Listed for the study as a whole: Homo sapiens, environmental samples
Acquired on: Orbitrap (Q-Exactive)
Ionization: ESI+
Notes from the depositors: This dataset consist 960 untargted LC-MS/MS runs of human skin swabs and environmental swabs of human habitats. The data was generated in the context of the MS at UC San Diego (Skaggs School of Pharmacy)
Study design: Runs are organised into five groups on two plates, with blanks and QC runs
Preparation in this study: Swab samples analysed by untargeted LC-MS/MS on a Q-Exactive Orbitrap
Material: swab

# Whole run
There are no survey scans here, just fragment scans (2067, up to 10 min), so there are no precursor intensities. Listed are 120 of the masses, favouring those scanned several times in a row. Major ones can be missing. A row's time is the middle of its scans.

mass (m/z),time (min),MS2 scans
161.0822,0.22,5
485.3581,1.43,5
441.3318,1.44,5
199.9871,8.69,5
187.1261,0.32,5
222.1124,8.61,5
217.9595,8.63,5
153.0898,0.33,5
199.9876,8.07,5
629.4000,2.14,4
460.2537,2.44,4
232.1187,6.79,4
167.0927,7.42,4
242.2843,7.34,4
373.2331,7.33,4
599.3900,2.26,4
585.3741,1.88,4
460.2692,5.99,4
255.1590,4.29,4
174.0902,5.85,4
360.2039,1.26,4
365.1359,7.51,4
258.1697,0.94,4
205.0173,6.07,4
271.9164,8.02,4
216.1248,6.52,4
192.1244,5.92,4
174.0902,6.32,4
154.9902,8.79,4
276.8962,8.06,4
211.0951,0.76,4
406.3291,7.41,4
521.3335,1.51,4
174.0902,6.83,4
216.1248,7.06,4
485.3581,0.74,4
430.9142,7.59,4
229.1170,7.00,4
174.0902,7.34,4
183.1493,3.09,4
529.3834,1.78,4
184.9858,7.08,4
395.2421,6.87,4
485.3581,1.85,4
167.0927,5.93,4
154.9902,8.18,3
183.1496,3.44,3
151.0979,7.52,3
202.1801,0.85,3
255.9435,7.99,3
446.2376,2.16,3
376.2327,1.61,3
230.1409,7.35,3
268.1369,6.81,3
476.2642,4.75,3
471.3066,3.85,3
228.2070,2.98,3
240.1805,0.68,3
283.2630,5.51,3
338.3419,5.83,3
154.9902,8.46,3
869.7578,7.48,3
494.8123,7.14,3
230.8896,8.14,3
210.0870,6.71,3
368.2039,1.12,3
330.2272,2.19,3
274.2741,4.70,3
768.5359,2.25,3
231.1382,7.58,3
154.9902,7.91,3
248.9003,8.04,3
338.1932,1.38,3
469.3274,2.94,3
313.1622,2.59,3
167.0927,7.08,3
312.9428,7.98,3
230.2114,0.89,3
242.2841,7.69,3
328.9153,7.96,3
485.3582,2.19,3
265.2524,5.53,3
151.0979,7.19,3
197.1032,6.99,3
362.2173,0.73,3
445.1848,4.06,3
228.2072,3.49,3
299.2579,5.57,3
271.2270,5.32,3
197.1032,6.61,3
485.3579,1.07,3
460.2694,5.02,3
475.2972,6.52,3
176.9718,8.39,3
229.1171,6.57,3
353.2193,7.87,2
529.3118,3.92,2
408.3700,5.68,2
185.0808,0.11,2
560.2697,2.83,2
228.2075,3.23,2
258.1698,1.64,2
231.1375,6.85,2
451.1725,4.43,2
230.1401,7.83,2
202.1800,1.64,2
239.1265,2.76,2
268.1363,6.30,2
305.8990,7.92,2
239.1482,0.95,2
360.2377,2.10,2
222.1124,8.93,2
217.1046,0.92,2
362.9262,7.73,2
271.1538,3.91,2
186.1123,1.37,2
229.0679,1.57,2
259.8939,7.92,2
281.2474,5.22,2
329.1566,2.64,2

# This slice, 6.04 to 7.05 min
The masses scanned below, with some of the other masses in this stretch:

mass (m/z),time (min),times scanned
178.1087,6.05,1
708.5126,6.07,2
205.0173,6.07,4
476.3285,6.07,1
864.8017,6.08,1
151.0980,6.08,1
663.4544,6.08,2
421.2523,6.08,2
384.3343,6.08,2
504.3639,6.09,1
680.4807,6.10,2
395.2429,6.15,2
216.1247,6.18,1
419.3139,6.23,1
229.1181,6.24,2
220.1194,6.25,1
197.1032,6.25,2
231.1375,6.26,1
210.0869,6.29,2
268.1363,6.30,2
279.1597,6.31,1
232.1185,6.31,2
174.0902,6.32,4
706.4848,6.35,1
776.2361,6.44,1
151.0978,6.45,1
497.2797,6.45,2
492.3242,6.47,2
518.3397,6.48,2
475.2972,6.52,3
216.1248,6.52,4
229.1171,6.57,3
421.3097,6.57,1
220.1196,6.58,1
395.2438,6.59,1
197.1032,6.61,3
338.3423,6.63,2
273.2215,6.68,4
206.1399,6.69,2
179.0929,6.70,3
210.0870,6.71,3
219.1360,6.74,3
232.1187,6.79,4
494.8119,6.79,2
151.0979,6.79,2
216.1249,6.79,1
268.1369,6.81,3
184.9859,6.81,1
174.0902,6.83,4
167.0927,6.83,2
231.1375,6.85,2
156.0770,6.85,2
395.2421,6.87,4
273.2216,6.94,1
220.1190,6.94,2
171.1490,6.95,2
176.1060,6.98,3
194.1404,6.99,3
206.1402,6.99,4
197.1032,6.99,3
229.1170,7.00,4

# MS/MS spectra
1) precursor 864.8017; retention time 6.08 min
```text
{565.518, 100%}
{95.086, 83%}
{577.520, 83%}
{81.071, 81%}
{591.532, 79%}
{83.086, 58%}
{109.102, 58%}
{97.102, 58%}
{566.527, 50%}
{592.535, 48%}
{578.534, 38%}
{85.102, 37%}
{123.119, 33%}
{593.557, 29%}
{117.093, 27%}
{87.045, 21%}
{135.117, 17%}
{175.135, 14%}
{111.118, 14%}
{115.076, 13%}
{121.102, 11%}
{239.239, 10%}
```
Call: Lipid: TG 51:1 (C54H102O6, [M+NH4]+).
Peak formulas, by exact mass: 577.520: C37H69O4+; 565.518: C36H69O4+; 135.117: C10H15+; 121.102: C9H13+; 115.076: C6H11O2+; 111.118: C8H15+; 109.102: C8H13+; 97.102: C7H13+; 95.086: C7H11+; 87.045: C4H7O2+; 85.102: C6H13+; 83.086: C6H11+; 81.071: C6H9+

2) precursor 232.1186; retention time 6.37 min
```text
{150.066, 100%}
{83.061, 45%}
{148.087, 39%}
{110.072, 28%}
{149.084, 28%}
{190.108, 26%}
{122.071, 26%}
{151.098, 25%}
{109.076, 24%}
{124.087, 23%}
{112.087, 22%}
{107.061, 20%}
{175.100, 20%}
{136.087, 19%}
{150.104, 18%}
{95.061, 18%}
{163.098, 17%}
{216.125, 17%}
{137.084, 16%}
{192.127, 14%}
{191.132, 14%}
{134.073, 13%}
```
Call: Tentative composition C11H14N5O+. This ion alone may not settle the call.
Peak formulas, by exact mass: 190.108: C9H12N5+ (loss of C2H2O); 163.098: C8H11N4+ (loss of C3H3NO); 151.098: C7H11N4+ (loss of C4H3NO); 150.066: C7H8N3O+ (loss of C4H6N2); 149.084: C9H11NO+•; 148.087: C8H10N3+ (loss of C3H4N2O); 137.084: C8H11NO+•; 136.087: C7H10N3+ (loss of C4H4N2O); 124.087: C6H10N3+; 122.071: C6H8N3+; 112.087: C5H10N3+; 110.072: C5H8N3+; 109.076: C6H9N2+; 107.061: C6H7N2+; 95.061: C5H7N2+; 83.061: C4H7N2+

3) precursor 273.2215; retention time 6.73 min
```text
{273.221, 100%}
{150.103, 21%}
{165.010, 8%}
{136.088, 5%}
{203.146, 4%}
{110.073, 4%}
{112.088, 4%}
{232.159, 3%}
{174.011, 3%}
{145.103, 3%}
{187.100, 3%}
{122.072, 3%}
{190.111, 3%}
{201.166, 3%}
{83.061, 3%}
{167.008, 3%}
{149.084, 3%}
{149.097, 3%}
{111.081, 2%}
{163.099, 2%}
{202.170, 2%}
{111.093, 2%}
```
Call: Tentative composition C19H29O+. This scan alone may not settle the call.

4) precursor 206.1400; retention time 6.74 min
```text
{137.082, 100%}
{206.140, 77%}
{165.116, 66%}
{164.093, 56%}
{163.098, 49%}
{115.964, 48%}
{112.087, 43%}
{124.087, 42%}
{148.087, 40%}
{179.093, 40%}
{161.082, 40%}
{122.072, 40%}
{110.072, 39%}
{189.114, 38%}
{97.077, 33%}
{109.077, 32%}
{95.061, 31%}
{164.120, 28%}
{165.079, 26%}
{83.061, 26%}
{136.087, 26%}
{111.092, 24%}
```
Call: Tentative composition C10H16N5+.
Peak formulas, by exact mass: 206.140: precursor; 189.114: C10H13N4+ (loss of NH3); 164.093: C7H10N5+ (loss of C3H6); 163.098: C8H11N4+ (loss of C2H5N); 161.082: C8H9N4+ (loss of C2H7N); 148.087: C8H10N3+ (loss of C2H6N2); 137.082: C6H9N4+ (loss of C4H7N); 136.087: C7H10N3+ (loss of C3H6N2); 124.087: C6H10N3+ (loss of C4H6N2); 122.072: C6H8N3+ (loss of C4H8N2); 112.087: C5H10N3+ (loss of C5H6N2); 111.092: C6H11N2+ (loss of C4H5N3); 110.072: C5H8N3+ (loss of C5H8N2); 109.077: C6H9N2+ (loss of C4H7N3); 97.077: C5H9N2+; 95.061: C5H7N2+; 83.061: C4H7N2+

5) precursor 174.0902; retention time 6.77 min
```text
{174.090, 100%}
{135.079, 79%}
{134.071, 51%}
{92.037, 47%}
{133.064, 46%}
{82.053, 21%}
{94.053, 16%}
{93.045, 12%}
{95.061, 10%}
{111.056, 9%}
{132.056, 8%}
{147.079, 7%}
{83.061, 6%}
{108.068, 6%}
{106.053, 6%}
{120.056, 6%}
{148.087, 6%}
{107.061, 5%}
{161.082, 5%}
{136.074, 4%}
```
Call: Low-mass fragments fit 134.071 C7H8N3+, 132.056 C7H6N3+, 120.056 C6H6N3+, 107.061 C6H7N2+.

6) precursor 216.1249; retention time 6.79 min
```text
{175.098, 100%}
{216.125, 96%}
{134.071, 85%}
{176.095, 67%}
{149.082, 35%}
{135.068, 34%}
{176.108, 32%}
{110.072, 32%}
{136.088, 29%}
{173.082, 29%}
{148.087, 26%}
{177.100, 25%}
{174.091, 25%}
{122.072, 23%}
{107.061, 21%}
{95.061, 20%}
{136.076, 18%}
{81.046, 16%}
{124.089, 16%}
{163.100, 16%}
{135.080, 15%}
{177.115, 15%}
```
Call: Tentative composition C11H14N5+. The call may need more than this one scan.
Peak formulas, by exact mass: 216.125: precursor; 175.098: C9H11N4+ (loss of C2H3N); 174.091: C9H10N4+•; 173.082: C9H9N4+ (loss of C2H5N); 149.082: C7H9N4+ (loss of C4H5N); 148.087: C8H10N3+ (loss of C3H4N2); 135.080: C7H9N3+•; 134.071: C7H8N3+ (loss of C4H6N2); 122.072: C6H8N3+ (loss of C5H6N2); 110.072: C5H8N3+; 107.061: C6H7N2+; 95.061: C5H7N2+; 81.046: C4H5N2+

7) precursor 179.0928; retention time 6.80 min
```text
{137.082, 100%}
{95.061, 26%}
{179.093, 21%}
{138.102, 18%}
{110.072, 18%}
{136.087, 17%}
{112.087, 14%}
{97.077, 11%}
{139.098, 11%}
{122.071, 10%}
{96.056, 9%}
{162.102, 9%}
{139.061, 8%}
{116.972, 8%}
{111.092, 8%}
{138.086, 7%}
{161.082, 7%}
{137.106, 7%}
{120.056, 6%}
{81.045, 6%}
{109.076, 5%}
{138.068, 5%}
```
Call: Ion C8H11N4O+, likely [M+H]+ of C8H10N4O; structure open.
Peak formulas, by exact mass: 179.093: precursor; 161.082: C8H9N4+ (loss of H2O); 139.061: C5H7N4O+ (loss of C3H4); 137.082: C6H9N4+ (loss of C2H2O); 136.087: C7H10N3+ (loss of HNCO); 122.071: C6H8N3+ (loss of C2H3NO); 120.056: C6H6N3+ (loss of C2H5NO); 112.087: C5H10N3+ (loss of C3HNO); 111.092: C6H11N2+ (loss of C2N2O); 110.072: C5H8N3+ (loss of C3H3NO); 109.076: C6H9N2+ (loss of C2H2N2O); 97.077: C5H9N2+ (loss of C3H2N2O); 96.056: C4H6N3+ (loss of C4H5NO); 95.061: C5H7N2+ (loss of C3H4N2O); 81.045: C4H5N2+ (loss of C4H6N2O)

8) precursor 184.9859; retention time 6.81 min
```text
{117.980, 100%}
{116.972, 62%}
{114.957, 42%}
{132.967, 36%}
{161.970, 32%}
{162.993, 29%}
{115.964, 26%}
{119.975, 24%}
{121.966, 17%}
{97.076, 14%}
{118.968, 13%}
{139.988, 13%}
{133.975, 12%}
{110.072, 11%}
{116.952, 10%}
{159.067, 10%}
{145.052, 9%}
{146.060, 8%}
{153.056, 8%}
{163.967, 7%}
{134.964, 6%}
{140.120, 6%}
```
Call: Likely inorganic or metal-containing ion.

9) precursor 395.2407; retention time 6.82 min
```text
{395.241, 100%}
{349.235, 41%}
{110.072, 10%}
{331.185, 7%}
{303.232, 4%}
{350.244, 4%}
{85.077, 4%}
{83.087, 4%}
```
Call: Tentative composition C20H36NaO6+. This scan alone may not settle the call.
Peak formulas, by exact mass: 395.241: precursor; 349.235: C19H34NaO4+ (loss of CH2O2); 303.232: C20H31O2+

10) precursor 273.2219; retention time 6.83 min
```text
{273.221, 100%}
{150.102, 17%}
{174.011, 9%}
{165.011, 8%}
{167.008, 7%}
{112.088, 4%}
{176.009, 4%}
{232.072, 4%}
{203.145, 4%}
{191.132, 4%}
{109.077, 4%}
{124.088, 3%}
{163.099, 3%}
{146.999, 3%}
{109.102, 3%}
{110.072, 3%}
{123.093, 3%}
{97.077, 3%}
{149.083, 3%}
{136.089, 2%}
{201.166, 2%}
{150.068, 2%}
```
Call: Tentative composition C19H29O+. This scan alone may not settle the call.

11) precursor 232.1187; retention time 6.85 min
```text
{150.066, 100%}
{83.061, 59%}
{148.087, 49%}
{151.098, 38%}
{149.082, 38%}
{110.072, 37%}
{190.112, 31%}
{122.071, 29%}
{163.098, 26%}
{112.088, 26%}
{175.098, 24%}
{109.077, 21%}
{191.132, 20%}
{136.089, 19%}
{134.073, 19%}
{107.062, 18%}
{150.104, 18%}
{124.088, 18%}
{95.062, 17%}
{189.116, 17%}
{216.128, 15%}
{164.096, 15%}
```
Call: Formula candidates: C11H14N5O+ 0.14. Low-mass fragments fit 148.087 C8H10N3+, 122.071 C6H8N3+, 83.061 C4H7N2+.

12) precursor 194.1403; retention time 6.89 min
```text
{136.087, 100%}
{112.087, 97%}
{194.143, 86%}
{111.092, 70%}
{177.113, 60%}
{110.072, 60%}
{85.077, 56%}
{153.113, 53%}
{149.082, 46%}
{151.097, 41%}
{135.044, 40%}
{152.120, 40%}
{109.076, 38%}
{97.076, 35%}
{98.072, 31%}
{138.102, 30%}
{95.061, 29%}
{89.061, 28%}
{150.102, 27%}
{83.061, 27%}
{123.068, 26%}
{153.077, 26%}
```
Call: Precursor loses NH3 to 177.113, C2H7N to 149.082. Low-mass fragments fit 153.113 C7H13N4+, 150.102 C8H12N3+, 138.102 C7H12N3+, 136.087 C7H10N3+, 111.092 C6H11N2+, 109.076 C6H9N2+, 97.076 C5H9N2+, 95.061 C5H7N2+, 85.077 C4H9N2+, 83.061 C4H7N2+.

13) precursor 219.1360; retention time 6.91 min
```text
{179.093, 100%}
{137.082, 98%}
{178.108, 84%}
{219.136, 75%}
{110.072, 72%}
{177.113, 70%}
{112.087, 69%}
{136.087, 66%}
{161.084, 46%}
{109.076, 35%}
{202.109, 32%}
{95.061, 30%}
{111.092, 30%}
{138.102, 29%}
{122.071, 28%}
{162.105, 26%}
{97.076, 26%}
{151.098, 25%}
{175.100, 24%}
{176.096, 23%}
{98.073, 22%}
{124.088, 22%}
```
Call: Composition C10H15N6+; not identified further.
Peak formulas, by exact mass: 219.136: precursor; 202.109: C10H12N5+ (loss of NH3); 178.108: C8H12N5+ (loss of C2H3N); 151.098: C7H11N4+ (loss of C3H4N2); 138.102: C7H12N3+ (loss of C3H3N3); 137.082: C6H9N4+ (loss of C4H6N2); 136.087: C7H10N3+ (loss of C3H5N3); 122.071: C6H8N3+ (loss of C4H7N3); 112.087: C5H10N3+; 111.092: C6H11N2+; 110.072: C5H8N3+; 109.076: C6H9N2+; 97.076: C5H9N2+; 95.061: C5H7N2+

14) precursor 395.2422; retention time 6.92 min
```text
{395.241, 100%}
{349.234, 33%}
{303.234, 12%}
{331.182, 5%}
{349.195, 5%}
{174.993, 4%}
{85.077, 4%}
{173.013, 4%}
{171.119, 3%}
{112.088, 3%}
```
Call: Tentative composition C20H36NaO6+. This scan alone may not settle the call.

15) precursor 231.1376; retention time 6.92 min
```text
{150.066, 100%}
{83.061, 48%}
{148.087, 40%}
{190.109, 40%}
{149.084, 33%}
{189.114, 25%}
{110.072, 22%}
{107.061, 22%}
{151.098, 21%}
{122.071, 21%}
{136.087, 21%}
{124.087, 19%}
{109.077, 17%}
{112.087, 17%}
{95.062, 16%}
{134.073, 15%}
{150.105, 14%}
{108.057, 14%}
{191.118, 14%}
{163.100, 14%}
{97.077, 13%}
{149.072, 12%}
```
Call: Low-mass fragments fit 124.087 C6H10N3+, 109.077 C6H9N2+, 83.061 C4H7N2+.

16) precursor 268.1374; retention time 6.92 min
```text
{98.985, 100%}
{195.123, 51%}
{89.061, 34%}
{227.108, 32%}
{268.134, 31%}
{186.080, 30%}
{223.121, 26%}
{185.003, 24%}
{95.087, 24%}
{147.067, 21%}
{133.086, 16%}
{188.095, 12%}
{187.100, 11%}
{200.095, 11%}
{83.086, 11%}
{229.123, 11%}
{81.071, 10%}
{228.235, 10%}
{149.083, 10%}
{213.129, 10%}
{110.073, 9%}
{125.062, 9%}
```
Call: Tentative composition C10H22NO7+. The call may need more than this one scan. Some main peaks are unassigned, so the spectrum may be mixed.

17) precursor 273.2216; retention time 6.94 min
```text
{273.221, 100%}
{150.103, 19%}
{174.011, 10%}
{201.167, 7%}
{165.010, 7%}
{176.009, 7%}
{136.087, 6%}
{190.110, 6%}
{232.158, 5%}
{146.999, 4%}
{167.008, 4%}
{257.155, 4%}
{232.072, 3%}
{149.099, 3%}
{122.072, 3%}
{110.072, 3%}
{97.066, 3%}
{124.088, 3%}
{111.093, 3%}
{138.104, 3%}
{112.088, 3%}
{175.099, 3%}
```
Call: Tentative composition C19H29O+. This scan alone may not settle the call.

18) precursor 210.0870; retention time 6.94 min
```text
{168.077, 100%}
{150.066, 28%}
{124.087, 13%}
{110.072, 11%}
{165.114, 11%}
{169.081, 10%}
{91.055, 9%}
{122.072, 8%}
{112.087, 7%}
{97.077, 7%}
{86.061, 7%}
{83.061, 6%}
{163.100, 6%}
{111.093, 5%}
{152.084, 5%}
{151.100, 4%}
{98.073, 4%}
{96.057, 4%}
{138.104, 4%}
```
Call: Tentative composition C9H12N3O3+.
Peak formulas, by exact mass: 168.077: C7H10N3O2+ (loss of C2H2O); 150.066: C7H8N3O+ (loss of C2H4O2); 124.087: C6H10N3+ (loss of C3H2O3); 122.072: C6H8N3+ (loss of C3H4O3); 112.087: C5H10N3+ (loss of C4H2O3); 110.072: C5H8N3+; 97.077: C5H9N2+; 91.055: C7H7+; 86.061: C4H8NO+; 83.061: C4H7N2+

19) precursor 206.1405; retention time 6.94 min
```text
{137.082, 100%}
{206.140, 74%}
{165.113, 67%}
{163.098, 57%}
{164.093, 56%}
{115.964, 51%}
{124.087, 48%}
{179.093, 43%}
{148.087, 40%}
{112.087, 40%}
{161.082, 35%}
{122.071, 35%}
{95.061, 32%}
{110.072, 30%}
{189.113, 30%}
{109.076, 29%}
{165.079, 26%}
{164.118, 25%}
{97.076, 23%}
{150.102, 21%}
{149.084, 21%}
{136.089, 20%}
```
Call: Tentative composition C10H16N5+.
Peak formulas, by exact mass: 206.140: precursor; 189.113: C10H13N4+ (loss of NH3); 165.113: C8H13N4+ (loss of C2H3N); 164.118: C9H14N3+ (loss of CH2N2); 164.093: C7H10N5+ (loss of C3H6); 163.098: C8H11N4+ (loss of C2H5N); 161.082: C8H9N4+ (loss of C2H7N); 150.102: C8H12N3+ (loss of C2H4N2); 148.087: C8H10N3+ (loss of C2H6N2); 137.082: C6H9N4+ (loss of C4H7N); 124.087: C6H10N3+ (loss of C4H6N2); 122.071: C6H8N3+ (loss of C4H8N2); 112.087: C5H10N3+ (loss of C5H6N2); 110.072: C5H8N3+ (loss of C5H8N2); 109.076: C6H9N2+ (loss of C4H7N3); 97.076: C5H9N2+; 95.061: C5H7N2+

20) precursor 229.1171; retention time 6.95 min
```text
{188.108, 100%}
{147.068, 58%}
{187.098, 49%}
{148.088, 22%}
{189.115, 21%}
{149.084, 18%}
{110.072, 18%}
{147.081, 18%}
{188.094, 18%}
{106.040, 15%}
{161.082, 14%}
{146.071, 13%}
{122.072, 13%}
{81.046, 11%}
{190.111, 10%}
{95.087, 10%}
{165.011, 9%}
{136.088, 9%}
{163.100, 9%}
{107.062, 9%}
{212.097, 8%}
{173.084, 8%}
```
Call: Low-mass fragments fit 146.071 C8H8N3+, 122.072 C6H8N3+.

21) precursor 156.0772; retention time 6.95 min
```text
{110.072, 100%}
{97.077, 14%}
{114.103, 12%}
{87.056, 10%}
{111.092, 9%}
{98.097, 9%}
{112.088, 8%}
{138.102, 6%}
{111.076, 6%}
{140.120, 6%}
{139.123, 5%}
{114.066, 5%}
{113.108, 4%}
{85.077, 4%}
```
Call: Tentatively histidine, NC(Cc1c[nH]cn1)C(=O)O (C6H9N3O2, [M+H]+).
Chance of each structure for C6H9N3O2 [M+H]+: histidine, NC(Cc1c[nH]cn1)C(=O)O (54%); not listed (46%)
Peak formulas, by exact mass: 114.066: C4H8N3O+ (loss of C2H2O); 110.072: C5H8N3+ (loss of CH2O2); 97.077: C5H9N2+ (loss of CHNO2); 87.056: C3H7N2O+ (loss of C3H3NO); 85.077: C4H9N2+ (loss of C2HNO2)

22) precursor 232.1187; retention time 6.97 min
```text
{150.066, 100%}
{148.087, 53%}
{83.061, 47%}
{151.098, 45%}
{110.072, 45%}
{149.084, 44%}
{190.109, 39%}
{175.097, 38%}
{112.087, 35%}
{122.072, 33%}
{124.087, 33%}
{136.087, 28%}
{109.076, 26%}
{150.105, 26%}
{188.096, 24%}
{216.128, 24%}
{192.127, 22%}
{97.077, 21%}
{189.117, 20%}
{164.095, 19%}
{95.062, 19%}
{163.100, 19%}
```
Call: Tentative composition C11H14N5O+. This ion alone may not settle the call.
Peak formulas, by exact mass: 190.109: C9H12N5+ (loss of C2H2O); 175.097: C9H11N4+ (loss of C2H3NO); 164.095: C9H12N2O+•; 151.098: C7H11N4+ (loss of C4H3NO); 150.066: C7H8N3O+ (loss of C4H6N2); 149.084: C9H11NO+•; 148.087: C8H10N3+ (loss of C3H4N2O); 136.087: C7H10N3+ (loss of C4H4N2O); 124.087: C6H10N3+; 122.072: C6H8N3+; 112.087: C5H10N3+; 110.072: C5H8N3+; 109.076: C6H9N2+; 83.061: C4H7N2+

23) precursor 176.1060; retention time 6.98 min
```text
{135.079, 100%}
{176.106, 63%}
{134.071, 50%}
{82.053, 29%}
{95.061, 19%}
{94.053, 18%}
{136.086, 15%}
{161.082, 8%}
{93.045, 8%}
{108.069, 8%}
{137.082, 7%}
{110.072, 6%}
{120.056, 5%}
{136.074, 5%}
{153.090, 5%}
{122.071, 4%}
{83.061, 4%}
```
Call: Low-mass fragments fit 134.071 C7H8N3+, 120.056 C6H6N3+.

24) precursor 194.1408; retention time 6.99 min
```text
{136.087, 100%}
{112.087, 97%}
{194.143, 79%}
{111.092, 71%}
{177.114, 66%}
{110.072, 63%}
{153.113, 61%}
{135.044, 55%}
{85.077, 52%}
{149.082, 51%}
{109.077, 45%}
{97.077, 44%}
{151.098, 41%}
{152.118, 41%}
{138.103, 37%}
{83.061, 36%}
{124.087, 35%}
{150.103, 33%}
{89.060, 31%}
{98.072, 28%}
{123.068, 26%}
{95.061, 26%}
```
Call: Formula candidates: C9H16N5+ 0.72. If C9H16N5+: fragments: 153.113 C7H13N4+, 152.118 C8H14N3+, 151.098 C7H11N4+, 150.103 C8H12N3+, 149.082 C7H9N4+, 138.103 C7H12N3+, 136.087 C7H10N3+, 124.087 C6H10N3+, 112.087 C5H10N3+, 111.092 C6H11N2+, 110.072 C5H8N3+, 109.077 C6H9N2+, 98.072 C4H8N3+, 97.077 C5H9N2+, 95.061 C5H7N2+, 85.077 C4H9N2+, 83.061 C4H7N2+. Precursor loses NH3 to 177.114.

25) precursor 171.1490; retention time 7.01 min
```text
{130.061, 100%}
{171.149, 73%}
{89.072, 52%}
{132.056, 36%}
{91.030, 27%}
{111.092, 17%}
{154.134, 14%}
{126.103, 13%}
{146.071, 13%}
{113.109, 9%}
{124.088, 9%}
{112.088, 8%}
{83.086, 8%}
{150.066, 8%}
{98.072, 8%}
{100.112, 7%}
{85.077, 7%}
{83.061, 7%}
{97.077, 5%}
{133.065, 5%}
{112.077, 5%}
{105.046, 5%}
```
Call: Tentative composition C9H19N2O+. This scan alone may not settle the call.

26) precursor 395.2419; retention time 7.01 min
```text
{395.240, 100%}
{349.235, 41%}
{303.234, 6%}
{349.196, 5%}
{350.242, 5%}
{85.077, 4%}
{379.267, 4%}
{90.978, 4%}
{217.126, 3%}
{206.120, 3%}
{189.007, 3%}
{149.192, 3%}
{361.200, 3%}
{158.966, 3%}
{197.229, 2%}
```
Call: Tentative composition C20H36NaO6+. This scan alone may not settle the call.
Peak formulas, by exact mass: 395.240: precursor; 349.235: C19H34NaO4+ (loss of CH2O2); 303.234: C20H31O2+

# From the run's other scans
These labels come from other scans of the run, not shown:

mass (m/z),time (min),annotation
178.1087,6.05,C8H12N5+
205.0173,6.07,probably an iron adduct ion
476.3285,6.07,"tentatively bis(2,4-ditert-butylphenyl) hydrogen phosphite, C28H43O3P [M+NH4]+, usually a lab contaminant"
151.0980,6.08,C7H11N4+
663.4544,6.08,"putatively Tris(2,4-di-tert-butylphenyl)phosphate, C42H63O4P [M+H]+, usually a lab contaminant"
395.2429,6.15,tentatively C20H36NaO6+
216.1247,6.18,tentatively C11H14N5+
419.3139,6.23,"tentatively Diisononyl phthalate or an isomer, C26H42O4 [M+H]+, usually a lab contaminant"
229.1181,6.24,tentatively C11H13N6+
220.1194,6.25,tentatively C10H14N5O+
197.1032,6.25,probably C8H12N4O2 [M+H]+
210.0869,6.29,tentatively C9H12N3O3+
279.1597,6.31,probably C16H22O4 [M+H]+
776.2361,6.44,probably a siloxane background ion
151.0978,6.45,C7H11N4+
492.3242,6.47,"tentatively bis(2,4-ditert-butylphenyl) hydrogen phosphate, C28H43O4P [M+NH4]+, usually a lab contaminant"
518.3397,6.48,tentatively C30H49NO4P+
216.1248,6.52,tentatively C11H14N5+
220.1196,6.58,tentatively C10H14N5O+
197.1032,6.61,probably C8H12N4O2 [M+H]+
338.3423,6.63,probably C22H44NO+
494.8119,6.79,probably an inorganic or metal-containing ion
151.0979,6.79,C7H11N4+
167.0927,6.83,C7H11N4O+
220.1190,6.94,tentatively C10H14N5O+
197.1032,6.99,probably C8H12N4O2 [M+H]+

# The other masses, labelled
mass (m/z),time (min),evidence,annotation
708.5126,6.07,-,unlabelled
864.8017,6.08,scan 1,"TG 51:1, C54H102O6 [M+NH4]+"
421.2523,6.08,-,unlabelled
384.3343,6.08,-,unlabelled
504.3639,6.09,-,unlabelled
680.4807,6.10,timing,"probably [M+NH4]+ of the molecule that gives 663.4544 (putatively Tris(2,4-di-tert-butylphenyl)phosphate), usually a lab contaminant"
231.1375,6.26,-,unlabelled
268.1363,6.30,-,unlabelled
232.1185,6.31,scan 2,tentatively C11H14N5O+
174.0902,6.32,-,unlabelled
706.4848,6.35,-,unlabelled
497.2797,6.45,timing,"probably [M+Na]+ of the molecule that gives 492.3242 (C28H43O4P), usually a lab contaminant"
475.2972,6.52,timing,"probably [M+H]+ of the molecule that gives 492.3242 (C28H43O4P), usually a lab contaminant"
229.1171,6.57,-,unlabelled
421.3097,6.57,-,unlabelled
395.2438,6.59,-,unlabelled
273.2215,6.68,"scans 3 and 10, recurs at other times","tentatively C19H29O+ (perhaps background, or a peak's tail)"
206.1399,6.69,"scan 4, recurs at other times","tentatively C10H16N5+ (perhaps background, or a peak's tail)"
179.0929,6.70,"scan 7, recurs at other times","probably C8H10N4O [M+H]+ (perhaps background, or a peak's tail)"
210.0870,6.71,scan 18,tentatively C9H12N3O3+
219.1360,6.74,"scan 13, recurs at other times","C10H15N6+ (perhaps background, or a peak's tail)"
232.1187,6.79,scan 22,tentatively C11H14N5O+
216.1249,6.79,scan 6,tentatively C11H14N5+
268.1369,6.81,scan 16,tentatively C10H22NO7+ (the spectrum may be mixed)
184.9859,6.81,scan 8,probably an inorganic or metal-containing ion
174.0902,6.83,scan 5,unlabelled
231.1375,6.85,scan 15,unlabelled
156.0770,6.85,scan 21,"tentatively histidine, C6H9N3O2 [M+H]+"
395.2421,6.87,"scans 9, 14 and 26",tentatively C20H36NaO6+
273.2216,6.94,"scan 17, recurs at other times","tentatively C19H29O+ (perhaps background, or a peak's tail)"
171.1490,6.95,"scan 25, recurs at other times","tentatively C9H19N2O+ (perhaps background, or a peak's tail)"
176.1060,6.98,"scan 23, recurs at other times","unlabelled (perhaps background, or a peak's tail)"
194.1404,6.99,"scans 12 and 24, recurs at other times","unlabelled (perhaps background, or a peak's tail)"
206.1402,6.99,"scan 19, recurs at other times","tentatively C10H16N5+ (perhaps background, or a peak's tail)"
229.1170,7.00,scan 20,unlabelled

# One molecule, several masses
- At 6.08 min, 2 masses probably come from one molecule, putatively Tris(2,4-di-tert-butylphenyl)phosphate (C42H63O4P), usually a lab contaminant: 663.4544 [M+H]+ and 680.4807 [M+NH4]+.
- At 6.47 min, 3 masses probably come from one molecule, tentatively bis(2,4-ditert-butylphenyl) hydrogen phosphate (C28H43O4P), usually a lab contaminant: 492.3242 [M+NH4]+, 475.2972 [M+H]+ and 497.2797 [M+Na]+.